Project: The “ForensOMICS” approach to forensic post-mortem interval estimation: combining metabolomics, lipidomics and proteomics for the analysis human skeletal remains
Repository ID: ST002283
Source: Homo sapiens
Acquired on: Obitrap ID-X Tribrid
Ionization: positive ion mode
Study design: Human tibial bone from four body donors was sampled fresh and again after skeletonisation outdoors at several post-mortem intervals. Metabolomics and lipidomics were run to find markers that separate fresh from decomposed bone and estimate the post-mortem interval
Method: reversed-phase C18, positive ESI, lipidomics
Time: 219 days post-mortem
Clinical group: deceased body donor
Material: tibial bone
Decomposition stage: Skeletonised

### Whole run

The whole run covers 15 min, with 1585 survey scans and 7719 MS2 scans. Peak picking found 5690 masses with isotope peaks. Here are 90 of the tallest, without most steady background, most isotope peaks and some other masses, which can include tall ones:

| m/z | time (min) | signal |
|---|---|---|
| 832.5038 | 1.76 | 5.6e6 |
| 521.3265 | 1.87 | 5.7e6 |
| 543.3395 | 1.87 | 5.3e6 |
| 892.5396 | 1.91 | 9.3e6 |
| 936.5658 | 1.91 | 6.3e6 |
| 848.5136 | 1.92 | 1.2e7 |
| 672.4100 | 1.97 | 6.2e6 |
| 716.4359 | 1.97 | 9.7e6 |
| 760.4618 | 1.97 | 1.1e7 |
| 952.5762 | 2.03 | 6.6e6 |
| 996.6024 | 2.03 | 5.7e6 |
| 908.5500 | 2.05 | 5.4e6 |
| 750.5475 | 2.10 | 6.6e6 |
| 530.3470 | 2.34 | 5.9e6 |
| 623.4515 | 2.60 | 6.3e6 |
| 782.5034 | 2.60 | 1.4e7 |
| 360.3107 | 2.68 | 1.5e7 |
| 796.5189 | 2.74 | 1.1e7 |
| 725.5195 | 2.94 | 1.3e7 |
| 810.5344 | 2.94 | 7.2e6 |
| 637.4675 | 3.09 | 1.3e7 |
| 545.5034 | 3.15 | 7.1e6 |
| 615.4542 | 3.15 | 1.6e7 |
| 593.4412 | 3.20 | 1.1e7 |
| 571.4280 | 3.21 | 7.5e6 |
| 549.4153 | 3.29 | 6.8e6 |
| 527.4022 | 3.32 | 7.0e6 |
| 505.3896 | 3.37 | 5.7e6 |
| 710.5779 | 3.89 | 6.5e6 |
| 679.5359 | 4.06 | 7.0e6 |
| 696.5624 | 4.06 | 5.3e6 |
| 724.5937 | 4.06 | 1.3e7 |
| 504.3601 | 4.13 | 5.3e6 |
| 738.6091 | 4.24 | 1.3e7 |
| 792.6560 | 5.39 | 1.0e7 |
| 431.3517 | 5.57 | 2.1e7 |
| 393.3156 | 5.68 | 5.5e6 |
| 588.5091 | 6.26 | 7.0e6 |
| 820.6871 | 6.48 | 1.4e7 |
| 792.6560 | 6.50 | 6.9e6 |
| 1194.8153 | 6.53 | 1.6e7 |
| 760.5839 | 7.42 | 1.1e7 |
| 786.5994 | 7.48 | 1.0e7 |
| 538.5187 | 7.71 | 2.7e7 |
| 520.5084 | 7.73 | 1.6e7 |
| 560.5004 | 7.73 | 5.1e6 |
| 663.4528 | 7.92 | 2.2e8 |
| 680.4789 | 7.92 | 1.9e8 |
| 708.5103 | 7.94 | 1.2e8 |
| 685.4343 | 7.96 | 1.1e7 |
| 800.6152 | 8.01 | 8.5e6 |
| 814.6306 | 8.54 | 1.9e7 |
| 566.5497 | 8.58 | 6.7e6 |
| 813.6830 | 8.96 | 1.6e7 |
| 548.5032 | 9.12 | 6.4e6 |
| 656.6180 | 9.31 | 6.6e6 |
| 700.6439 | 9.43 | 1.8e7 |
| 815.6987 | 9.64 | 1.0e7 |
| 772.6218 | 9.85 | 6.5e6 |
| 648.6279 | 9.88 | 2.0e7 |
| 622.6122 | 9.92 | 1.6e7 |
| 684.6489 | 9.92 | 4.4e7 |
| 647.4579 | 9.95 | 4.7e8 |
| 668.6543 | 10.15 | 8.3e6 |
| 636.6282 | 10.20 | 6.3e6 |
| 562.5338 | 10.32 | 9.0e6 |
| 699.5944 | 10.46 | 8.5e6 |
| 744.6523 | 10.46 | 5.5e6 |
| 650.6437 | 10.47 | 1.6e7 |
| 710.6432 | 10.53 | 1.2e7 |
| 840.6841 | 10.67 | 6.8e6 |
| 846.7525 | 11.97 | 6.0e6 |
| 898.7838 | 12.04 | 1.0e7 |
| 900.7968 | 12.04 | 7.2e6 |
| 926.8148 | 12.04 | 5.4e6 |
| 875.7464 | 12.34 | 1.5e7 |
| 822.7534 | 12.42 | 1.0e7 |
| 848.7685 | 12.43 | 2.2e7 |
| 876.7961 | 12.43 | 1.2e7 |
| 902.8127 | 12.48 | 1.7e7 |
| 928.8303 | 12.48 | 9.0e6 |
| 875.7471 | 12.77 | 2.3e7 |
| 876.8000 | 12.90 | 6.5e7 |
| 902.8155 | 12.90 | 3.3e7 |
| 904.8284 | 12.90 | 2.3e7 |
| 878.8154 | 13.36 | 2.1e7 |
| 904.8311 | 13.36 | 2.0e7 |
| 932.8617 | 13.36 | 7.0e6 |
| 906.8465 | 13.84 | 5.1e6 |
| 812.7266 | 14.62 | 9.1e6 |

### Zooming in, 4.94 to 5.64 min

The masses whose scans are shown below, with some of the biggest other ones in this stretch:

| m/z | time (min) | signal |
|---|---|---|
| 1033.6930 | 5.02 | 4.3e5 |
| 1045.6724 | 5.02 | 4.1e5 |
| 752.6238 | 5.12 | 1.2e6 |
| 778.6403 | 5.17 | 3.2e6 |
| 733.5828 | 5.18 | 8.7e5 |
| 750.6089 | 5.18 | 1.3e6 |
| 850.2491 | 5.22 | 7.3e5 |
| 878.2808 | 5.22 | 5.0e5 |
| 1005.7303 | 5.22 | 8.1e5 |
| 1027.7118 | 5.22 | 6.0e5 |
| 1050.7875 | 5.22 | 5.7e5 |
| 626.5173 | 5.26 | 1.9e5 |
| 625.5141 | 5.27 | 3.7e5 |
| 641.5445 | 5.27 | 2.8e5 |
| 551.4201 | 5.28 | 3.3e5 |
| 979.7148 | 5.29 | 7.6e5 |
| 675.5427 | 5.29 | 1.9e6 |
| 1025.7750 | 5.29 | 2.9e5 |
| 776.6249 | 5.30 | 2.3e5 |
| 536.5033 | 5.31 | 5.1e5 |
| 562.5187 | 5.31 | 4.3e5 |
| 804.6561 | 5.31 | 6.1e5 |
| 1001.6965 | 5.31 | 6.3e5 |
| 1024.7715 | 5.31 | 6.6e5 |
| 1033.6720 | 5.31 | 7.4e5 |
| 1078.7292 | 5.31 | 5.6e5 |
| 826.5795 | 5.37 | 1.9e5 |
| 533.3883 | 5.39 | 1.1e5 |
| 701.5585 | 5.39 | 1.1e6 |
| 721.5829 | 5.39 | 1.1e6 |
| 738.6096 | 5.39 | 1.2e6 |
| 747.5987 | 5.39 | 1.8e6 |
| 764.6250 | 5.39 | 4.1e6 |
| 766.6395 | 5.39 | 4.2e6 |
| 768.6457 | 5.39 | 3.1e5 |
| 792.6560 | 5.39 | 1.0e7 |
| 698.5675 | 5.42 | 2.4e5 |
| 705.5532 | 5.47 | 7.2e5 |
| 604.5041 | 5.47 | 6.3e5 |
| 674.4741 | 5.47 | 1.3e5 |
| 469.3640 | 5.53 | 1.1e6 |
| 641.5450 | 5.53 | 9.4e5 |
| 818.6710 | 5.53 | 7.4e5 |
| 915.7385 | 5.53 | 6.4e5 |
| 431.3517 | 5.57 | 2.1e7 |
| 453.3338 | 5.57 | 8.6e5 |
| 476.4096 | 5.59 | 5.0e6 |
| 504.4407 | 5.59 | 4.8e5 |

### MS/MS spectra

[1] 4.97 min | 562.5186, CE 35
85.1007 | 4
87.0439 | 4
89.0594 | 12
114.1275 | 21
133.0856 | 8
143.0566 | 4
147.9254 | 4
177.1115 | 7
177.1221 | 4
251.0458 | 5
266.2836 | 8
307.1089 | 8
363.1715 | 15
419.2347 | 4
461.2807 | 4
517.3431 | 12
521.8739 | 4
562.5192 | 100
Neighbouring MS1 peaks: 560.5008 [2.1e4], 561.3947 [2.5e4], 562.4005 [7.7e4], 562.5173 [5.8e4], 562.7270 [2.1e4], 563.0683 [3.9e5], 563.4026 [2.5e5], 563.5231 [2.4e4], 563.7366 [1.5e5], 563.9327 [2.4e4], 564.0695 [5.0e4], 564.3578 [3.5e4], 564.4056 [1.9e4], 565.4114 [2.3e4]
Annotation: The ion is C36H68NO3+. A better scan would help confirm this. The spectrum may be mixed.

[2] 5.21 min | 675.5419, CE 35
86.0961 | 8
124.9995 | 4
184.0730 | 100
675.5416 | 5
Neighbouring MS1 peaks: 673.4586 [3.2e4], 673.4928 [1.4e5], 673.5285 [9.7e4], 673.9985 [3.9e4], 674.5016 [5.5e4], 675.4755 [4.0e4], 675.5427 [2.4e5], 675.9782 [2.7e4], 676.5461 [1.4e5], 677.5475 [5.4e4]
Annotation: Fragments are those of a sphingomyelin. Mass fits SM 32:1;O2, C37H75N2O6P, as [M+H]+. Sum composition; the individual chains are not resolved.
Peak assignments:
  86.0961: C5H12N+
  124.9995: C2H6O4P+
  184.0730: C5H15NO4P+
  675.5416: precursor

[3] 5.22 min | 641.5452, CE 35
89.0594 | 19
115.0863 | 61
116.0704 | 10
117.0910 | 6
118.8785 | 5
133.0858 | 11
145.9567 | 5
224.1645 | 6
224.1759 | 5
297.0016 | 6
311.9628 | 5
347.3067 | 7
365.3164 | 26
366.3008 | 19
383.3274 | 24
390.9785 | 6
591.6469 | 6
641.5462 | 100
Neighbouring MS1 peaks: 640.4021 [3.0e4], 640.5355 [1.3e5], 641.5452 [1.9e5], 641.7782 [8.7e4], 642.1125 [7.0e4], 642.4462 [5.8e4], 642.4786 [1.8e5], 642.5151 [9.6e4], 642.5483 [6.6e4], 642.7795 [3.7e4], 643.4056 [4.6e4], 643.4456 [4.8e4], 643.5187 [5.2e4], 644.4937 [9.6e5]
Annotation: C37H73N2O6+; most likely C37H72N2O6 as [M+H]+. No structure assigned. Estimated probability 0.92. Class: Carboxylic acids and derivatives.
Peak assignments:
  115.0863: C5H11N2O+
  116.0704: C5H10NO2+
  224.1645: C13H22NO2+
  365.3164: C22H41N2O2+
  641.5462: precursor
Structure candidates for C37H72N2O6 [M+H]+, most likely first:
  0.09 CC(C)CCCCCCCCCCCC(O)CC(=O)NC(CCCN)C(=O)OC(CCCCCCCCCC(C)C)CC(=O)O (in silico)
  0.09 CC(C)CCCCCCCCCCCC(CC(=O)NC(CCCN)C(=O)O)OC(=O)CC(O)CCCCCCCCCC(C)C (in silico)
  0.82 not listed

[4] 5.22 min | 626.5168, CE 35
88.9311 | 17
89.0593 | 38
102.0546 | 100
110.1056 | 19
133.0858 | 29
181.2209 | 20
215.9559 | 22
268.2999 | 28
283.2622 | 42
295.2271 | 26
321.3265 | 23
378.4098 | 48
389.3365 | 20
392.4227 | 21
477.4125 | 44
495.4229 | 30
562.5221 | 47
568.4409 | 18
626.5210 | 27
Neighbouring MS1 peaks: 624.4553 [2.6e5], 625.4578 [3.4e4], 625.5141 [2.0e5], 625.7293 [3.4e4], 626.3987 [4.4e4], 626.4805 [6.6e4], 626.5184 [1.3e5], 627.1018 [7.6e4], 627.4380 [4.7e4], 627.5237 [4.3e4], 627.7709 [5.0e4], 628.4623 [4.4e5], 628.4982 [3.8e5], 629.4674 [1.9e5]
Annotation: Ion formula probably C36H69N2O6+. What was isolated is the M+1 isotope of that ion. Estimated probability 0.72. The spectrum may be mixed.

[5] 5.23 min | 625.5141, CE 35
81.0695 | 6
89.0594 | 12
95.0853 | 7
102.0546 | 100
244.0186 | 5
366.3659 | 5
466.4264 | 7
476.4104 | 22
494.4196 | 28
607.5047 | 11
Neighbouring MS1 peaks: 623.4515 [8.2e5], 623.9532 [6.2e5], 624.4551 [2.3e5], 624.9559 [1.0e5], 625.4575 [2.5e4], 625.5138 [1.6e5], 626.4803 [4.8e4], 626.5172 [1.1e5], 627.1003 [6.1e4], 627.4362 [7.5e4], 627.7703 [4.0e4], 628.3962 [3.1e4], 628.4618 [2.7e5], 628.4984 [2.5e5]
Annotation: Ion formula probably C36H69N2O6+. Estimated probability 0.73.
Peak assignments:
  81.0695: C6H9+
  95.0853: C7H11+
  102.0546: C4H8NO2+
  476.4104: C33H52N2+•
  494.4196: C30H56NO4+
  607.5047: C36H67N2O5+ loss of H2O

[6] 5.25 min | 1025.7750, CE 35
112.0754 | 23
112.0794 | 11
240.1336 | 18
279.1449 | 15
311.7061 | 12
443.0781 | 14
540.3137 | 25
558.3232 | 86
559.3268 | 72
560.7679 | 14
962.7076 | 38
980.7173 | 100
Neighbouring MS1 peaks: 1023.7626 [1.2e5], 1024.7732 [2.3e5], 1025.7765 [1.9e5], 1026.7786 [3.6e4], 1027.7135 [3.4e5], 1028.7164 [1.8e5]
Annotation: Neutral losses: C2H7N to 980.7173. Low-mass fragments fit 112.0754 C6H10NO+.

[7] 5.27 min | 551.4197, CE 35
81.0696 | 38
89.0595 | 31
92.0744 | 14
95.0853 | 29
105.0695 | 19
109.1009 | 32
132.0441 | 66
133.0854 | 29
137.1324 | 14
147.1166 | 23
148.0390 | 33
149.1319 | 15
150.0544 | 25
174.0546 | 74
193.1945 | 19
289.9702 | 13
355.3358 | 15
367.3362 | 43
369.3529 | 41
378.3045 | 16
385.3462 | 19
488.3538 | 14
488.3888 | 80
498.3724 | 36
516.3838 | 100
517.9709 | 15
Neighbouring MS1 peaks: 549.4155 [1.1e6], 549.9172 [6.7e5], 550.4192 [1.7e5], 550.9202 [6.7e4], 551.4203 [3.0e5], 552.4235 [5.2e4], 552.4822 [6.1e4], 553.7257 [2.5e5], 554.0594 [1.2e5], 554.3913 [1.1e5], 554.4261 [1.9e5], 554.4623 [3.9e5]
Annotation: Tentatively CC(C)CCCC(C)C1CCC2C3CCC4CC(=O)C(C5(O)C(=O)Nc6ccccc65)CC4(C)C3CCC12C or a related isomer (C35H51NO3, [M+NH4]+). Estimated probability 0.51. Class: Steroids and steroid derivatives.
Peak assignments:
  81.0696: C6H9+
  95.0853: C7H11+
  105.0695: C8H9+
  109.1009: C8H13+
  132.0441: C8H6NO+
  137.1324: C10H17+
  147.1166: C11H15+
  148.0390: C8H6NO2+
  149.1319: C11H17+
  150.0544: C8H8NO2+
  174.0546: C10H8NO2+
  193.1945: C14H25+
  355.3358: C26H43+
  385.3462: C27H45O+
  488.3888: C34H50NO+ loss of CH5NO2
  498.3724: C35H48NO+ loss of 2 H2O + NH3
  516.3838: C35H50NO2+ loss of H2O + NH3
Structure candidates for C35H51NO3 [M+NH4]+, most likely first:
  0.43 CC(C)CCCC(C)C1CCC2C3CCC4CC(=O)C(C5(O)C(=O)Nc6ccccc65)CC4(C)C3CCC12C
  0.08 CC(C)CCCC(C)C1CCC2C3CCC4C(C5(O)C(=O)Nc6ccccc65)C(=O)CCC4(C)C3CCC12C
  0.49 not listed

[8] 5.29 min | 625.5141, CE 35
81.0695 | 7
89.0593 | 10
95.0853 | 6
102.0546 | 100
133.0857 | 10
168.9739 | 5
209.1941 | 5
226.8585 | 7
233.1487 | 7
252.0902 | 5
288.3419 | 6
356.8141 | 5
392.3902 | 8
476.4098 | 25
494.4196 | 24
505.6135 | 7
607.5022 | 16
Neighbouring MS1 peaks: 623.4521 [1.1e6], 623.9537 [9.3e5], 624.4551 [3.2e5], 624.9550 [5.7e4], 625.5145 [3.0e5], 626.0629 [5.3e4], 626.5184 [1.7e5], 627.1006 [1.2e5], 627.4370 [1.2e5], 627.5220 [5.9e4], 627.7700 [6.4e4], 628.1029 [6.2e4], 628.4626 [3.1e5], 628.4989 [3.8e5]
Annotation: Ion formula probably C36H69N2O6+. Estimated probability 0.73.
Peak assignments:
  81.0695: C6H9+
  95.0853: C7H11+
  102.0546: C4H8NO2+
  233.1487: C10H21N2O4+
  476.4098: C30H54NO3+
  494.4196: C30H56NO4+
  607.5022: C36H67N2O5+ loss of H2O

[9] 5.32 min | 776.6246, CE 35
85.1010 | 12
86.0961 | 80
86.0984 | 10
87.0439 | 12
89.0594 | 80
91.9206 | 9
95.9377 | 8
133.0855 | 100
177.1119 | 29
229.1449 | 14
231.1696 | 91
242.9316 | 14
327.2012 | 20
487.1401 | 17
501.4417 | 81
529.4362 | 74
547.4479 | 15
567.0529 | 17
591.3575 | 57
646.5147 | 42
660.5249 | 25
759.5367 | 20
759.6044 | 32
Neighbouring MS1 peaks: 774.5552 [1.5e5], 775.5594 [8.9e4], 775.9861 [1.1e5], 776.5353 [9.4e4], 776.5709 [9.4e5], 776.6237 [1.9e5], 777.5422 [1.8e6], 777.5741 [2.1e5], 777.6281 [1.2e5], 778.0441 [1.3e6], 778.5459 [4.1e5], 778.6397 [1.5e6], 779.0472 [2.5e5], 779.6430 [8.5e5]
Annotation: Low-mass fragments fit 89.0594 C4H9O2+, 87.0439 C4H7O2+, 86.0961 C5H12N+, 85.1010 C6H13+. Often a marker: 89.0594 (polyethylene glycol unit), 86.0961 (leucine or isoleucine immonium); isomers are possible. The spectrum may be mixed.

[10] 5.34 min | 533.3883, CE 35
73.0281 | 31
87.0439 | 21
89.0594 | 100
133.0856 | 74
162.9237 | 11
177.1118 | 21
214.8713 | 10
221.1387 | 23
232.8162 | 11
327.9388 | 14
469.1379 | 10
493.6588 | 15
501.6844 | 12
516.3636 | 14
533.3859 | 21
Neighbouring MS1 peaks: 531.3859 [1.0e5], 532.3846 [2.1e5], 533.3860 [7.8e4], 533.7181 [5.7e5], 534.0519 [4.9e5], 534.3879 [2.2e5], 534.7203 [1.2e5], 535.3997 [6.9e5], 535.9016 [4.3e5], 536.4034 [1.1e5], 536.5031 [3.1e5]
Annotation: Low-mass fragments fit 89.0594 C4H9O2+, 87.0439 C4H7O2+, 73.0281 C3H5O2+. Often a marker: 89.0594 (polyethylene glycol unit); isomers are possible. The spectrum may be mixed.

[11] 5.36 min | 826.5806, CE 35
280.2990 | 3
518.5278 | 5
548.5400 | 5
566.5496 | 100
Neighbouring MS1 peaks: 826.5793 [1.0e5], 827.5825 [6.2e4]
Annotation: Tentatively the lipid PI-Cer 36:0;O3 (C42H84NO12P, [M+H]+). Estimated probability 0.56.
Peak assignments:
  518.5278: C35H68NO+
  548.5400: C36H70NO2+
  566.5496: C36H72NO3+

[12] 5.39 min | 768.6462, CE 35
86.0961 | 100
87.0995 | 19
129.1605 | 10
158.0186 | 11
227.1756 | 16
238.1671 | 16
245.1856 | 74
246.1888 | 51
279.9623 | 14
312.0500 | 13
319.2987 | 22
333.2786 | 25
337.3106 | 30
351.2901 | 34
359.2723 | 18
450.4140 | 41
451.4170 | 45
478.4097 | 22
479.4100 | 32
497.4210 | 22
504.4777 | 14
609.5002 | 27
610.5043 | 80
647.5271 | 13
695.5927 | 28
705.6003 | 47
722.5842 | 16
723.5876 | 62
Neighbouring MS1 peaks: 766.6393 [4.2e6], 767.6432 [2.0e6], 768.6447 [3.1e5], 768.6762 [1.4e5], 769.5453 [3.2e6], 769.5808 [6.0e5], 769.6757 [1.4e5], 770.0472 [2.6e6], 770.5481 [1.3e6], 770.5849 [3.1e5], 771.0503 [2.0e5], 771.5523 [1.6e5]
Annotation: Neutral losses: C2H7N to 723.5876. Low-mass fragments fit 86.0961 C5H12N+. Often a marker: 86.0961 (leucine or isoleucine immonium); isomers are possible.

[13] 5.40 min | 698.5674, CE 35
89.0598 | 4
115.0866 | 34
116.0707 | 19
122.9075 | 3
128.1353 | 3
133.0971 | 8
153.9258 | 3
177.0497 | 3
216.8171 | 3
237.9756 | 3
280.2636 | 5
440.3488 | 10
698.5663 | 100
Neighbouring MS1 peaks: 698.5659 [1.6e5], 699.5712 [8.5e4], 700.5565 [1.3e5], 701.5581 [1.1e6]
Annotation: C39H76N3O7+; most likely C39H75N3O7 as [M+H]+. No structure assigned. Estimated probability 0.91.
Peak assignments:
  115.0866: C5H11N2O+
  116.0707: C5H10NO2+
  177.0497: C5H9N2O5+
  280.2636: C18H34NO+
  698.5663: precursor
Structure candidates for C39H75N3O7 [M+H]+, most likely first:
  0.20 CC(C)CCCCCCCCCCCC(CC(=O)NCC(=O)NC(CCCN)C(=O)O)OC(=O)CC(O)CCCCCCCCCC(C)C (in silico)
  0.08 CC(C)CCCCCCCCCCCC(CC(=O)NCC(=O)NC(CCCN)C(=O)O)OC(=O)C(O)CCCCCCCCCCC(C)C
  0.72 not listed

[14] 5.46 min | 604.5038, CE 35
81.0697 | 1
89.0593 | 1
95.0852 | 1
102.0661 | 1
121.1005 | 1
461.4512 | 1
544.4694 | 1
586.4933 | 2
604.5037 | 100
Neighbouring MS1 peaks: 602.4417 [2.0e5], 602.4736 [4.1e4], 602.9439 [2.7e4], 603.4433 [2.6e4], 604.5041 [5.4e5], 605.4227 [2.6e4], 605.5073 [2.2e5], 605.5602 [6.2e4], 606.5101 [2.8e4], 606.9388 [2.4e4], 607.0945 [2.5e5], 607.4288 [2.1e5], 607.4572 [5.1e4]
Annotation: Ion C36H66N3O4+; neutral C36H65N3O4, RDBE 6; structure open.
Peak assignments:
  81.0697: C6H9+
  95.0852: C7H11+
  102.0661: C3H8N3O+
  121.1005: C9H13+
  544.4694: C35H62NO3+ loss of CH4N2O
  586.4933: C36H64N3O3+ loss of H2O
  604.5037: precursor

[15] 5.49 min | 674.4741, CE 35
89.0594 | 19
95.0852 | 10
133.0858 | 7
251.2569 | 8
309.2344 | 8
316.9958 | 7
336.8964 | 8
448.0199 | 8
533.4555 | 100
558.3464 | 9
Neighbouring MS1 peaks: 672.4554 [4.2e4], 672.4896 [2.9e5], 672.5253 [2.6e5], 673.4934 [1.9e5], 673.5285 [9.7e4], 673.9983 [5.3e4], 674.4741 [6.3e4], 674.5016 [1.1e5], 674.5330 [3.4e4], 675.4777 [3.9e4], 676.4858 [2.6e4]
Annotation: Ion formula probably C36H69NO8P+. Estimated probability 0.81. The spectrum may be mixed.
Peak assignments:
  95.0852: C7H11+
  533.4555: C34H61O4+

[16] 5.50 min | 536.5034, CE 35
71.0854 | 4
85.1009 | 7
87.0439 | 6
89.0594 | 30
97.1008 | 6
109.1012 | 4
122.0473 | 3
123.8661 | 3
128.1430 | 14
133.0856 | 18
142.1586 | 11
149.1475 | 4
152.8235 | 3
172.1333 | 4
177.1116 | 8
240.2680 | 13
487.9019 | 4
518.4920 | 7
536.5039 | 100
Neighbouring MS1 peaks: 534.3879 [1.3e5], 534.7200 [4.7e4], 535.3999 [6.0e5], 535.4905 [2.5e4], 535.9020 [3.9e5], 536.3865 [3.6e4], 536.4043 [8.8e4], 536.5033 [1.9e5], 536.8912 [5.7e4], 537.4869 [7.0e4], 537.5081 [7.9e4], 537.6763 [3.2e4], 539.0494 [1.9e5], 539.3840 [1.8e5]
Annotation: Ion formula probably C34H66NO3+. This spectrum alone may not be enough to confirm it. Estimated probability 0.72. The spectrum may be mixed.
Peak assignments:
  71.0854: C5H11+
  85.1009: C6H13+
  87.0439: C4H7O2+
  97.1008: C7H13+
  109.1012: C8H13+
  128.1430: C8H18N+
  142.1586: C9H20N+
  172.1333: C9H18NO2+
  240.2680: C16H34N+
  518.4920: C34H64NO2+ loss of H2O
  536.5039: precursor

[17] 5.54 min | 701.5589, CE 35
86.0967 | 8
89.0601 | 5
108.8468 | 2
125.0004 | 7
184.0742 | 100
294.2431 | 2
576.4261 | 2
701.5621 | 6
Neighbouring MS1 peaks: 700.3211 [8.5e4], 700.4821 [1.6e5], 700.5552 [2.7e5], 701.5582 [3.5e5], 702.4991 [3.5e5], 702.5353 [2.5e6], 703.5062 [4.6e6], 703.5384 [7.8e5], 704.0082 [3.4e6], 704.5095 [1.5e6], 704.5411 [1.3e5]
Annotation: SM 34:2;O2, C39H77N2O6P, [M+H]+; sphingomyelin by its class-specific fragments.
Peak assignments:
  86.0967: C5H12N+
  125.0004: C2H6O4P+
  701.5621: precursor

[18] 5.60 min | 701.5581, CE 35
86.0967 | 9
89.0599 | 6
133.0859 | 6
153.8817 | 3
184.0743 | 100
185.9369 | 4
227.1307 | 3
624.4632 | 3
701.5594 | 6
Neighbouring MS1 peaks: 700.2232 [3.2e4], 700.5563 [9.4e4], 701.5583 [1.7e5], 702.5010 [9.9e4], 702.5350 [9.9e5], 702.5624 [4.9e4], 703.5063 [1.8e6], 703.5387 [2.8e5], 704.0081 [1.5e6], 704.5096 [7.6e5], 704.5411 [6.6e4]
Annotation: Lipid SM 34:2;O2 (C39H77N2O6P, [M+H]+); chains and positions are not fixed. Estimated probability 0.93.
Peak assignments:
  86.0967: C5H12N+
  701.5594: precursor

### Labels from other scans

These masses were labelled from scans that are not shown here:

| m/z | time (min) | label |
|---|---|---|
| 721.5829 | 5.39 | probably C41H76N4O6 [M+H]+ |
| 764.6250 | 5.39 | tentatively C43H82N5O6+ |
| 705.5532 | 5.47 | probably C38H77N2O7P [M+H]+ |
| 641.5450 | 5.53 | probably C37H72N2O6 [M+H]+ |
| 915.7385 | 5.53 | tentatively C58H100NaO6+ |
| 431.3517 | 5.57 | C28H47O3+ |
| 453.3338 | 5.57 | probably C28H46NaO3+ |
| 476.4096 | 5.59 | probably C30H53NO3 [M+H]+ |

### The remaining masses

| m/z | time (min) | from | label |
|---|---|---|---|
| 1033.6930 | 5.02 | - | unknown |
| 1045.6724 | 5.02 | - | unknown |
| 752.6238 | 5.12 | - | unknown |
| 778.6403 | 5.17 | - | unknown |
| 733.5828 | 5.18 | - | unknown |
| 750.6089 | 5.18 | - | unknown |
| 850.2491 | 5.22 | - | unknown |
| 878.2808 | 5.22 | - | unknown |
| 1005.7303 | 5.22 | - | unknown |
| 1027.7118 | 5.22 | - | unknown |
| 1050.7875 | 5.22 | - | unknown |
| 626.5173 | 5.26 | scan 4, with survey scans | probably an isotope peak of 625.5141 |
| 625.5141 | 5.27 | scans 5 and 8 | tentatively C36H69N2O6+ |
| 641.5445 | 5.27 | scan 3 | probably C37H72N2O6 [M+H]+ |
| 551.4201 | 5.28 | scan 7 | tentatively CC(C)CCCC(C)C1CCC2C3CCC4CC(=O)C(C5(O)C(=O)Nc6ccccc65)CC4(C)C3CCC12C or an isomer, C35H51NO3 [M+NH4]+ |
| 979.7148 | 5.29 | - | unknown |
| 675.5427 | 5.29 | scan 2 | SM 32:1;O2, C37H75N2O6P [M+H]+ |
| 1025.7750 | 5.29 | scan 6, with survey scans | probably an isotope peak of 1024.7715 |
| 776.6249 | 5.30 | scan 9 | unknown |
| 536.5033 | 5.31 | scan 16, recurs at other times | tentatively C34H66NO3+ (the spectrum may be mixed) (perhaps background, or a peak's tail) |
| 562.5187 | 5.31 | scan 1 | probably C36H68NO3+ (the spectrum may be mixed) |
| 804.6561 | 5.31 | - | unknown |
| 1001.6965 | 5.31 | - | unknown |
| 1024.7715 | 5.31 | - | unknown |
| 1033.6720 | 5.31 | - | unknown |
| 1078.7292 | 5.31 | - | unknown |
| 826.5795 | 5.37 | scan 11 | tentatively PI-Cer 36:0;O3, C42H84NO12P [M+H]+ |
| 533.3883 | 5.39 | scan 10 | unknown |
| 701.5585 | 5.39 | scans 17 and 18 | SM 34:2;O2, C39H77N2O6P [M+H]+ |
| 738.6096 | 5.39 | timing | probably [M+NH4]+ of the molecule that gives 721.5829 (C41H76N4O6) |
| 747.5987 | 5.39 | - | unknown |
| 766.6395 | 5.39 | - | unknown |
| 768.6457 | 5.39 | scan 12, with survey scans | probably an isotope peak of 766.6395 |
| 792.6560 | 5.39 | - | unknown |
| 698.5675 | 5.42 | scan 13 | probably C39H75N3O7 [M+H]+ |
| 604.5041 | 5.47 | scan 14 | C36H66N3O4+ |
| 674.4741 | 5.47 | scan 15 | tentatively C36H69NO8P+ (the spectrum may be mixed) |
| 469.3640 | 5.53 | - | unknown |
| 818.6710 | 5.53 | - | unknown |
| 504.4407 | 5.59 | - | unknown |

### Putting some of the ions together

- At 5.39 min, 2 masses probably come from one molecule, C41H76N4O6: 721.5829 [M+H]+ and 738.6096 [M+NH4]+.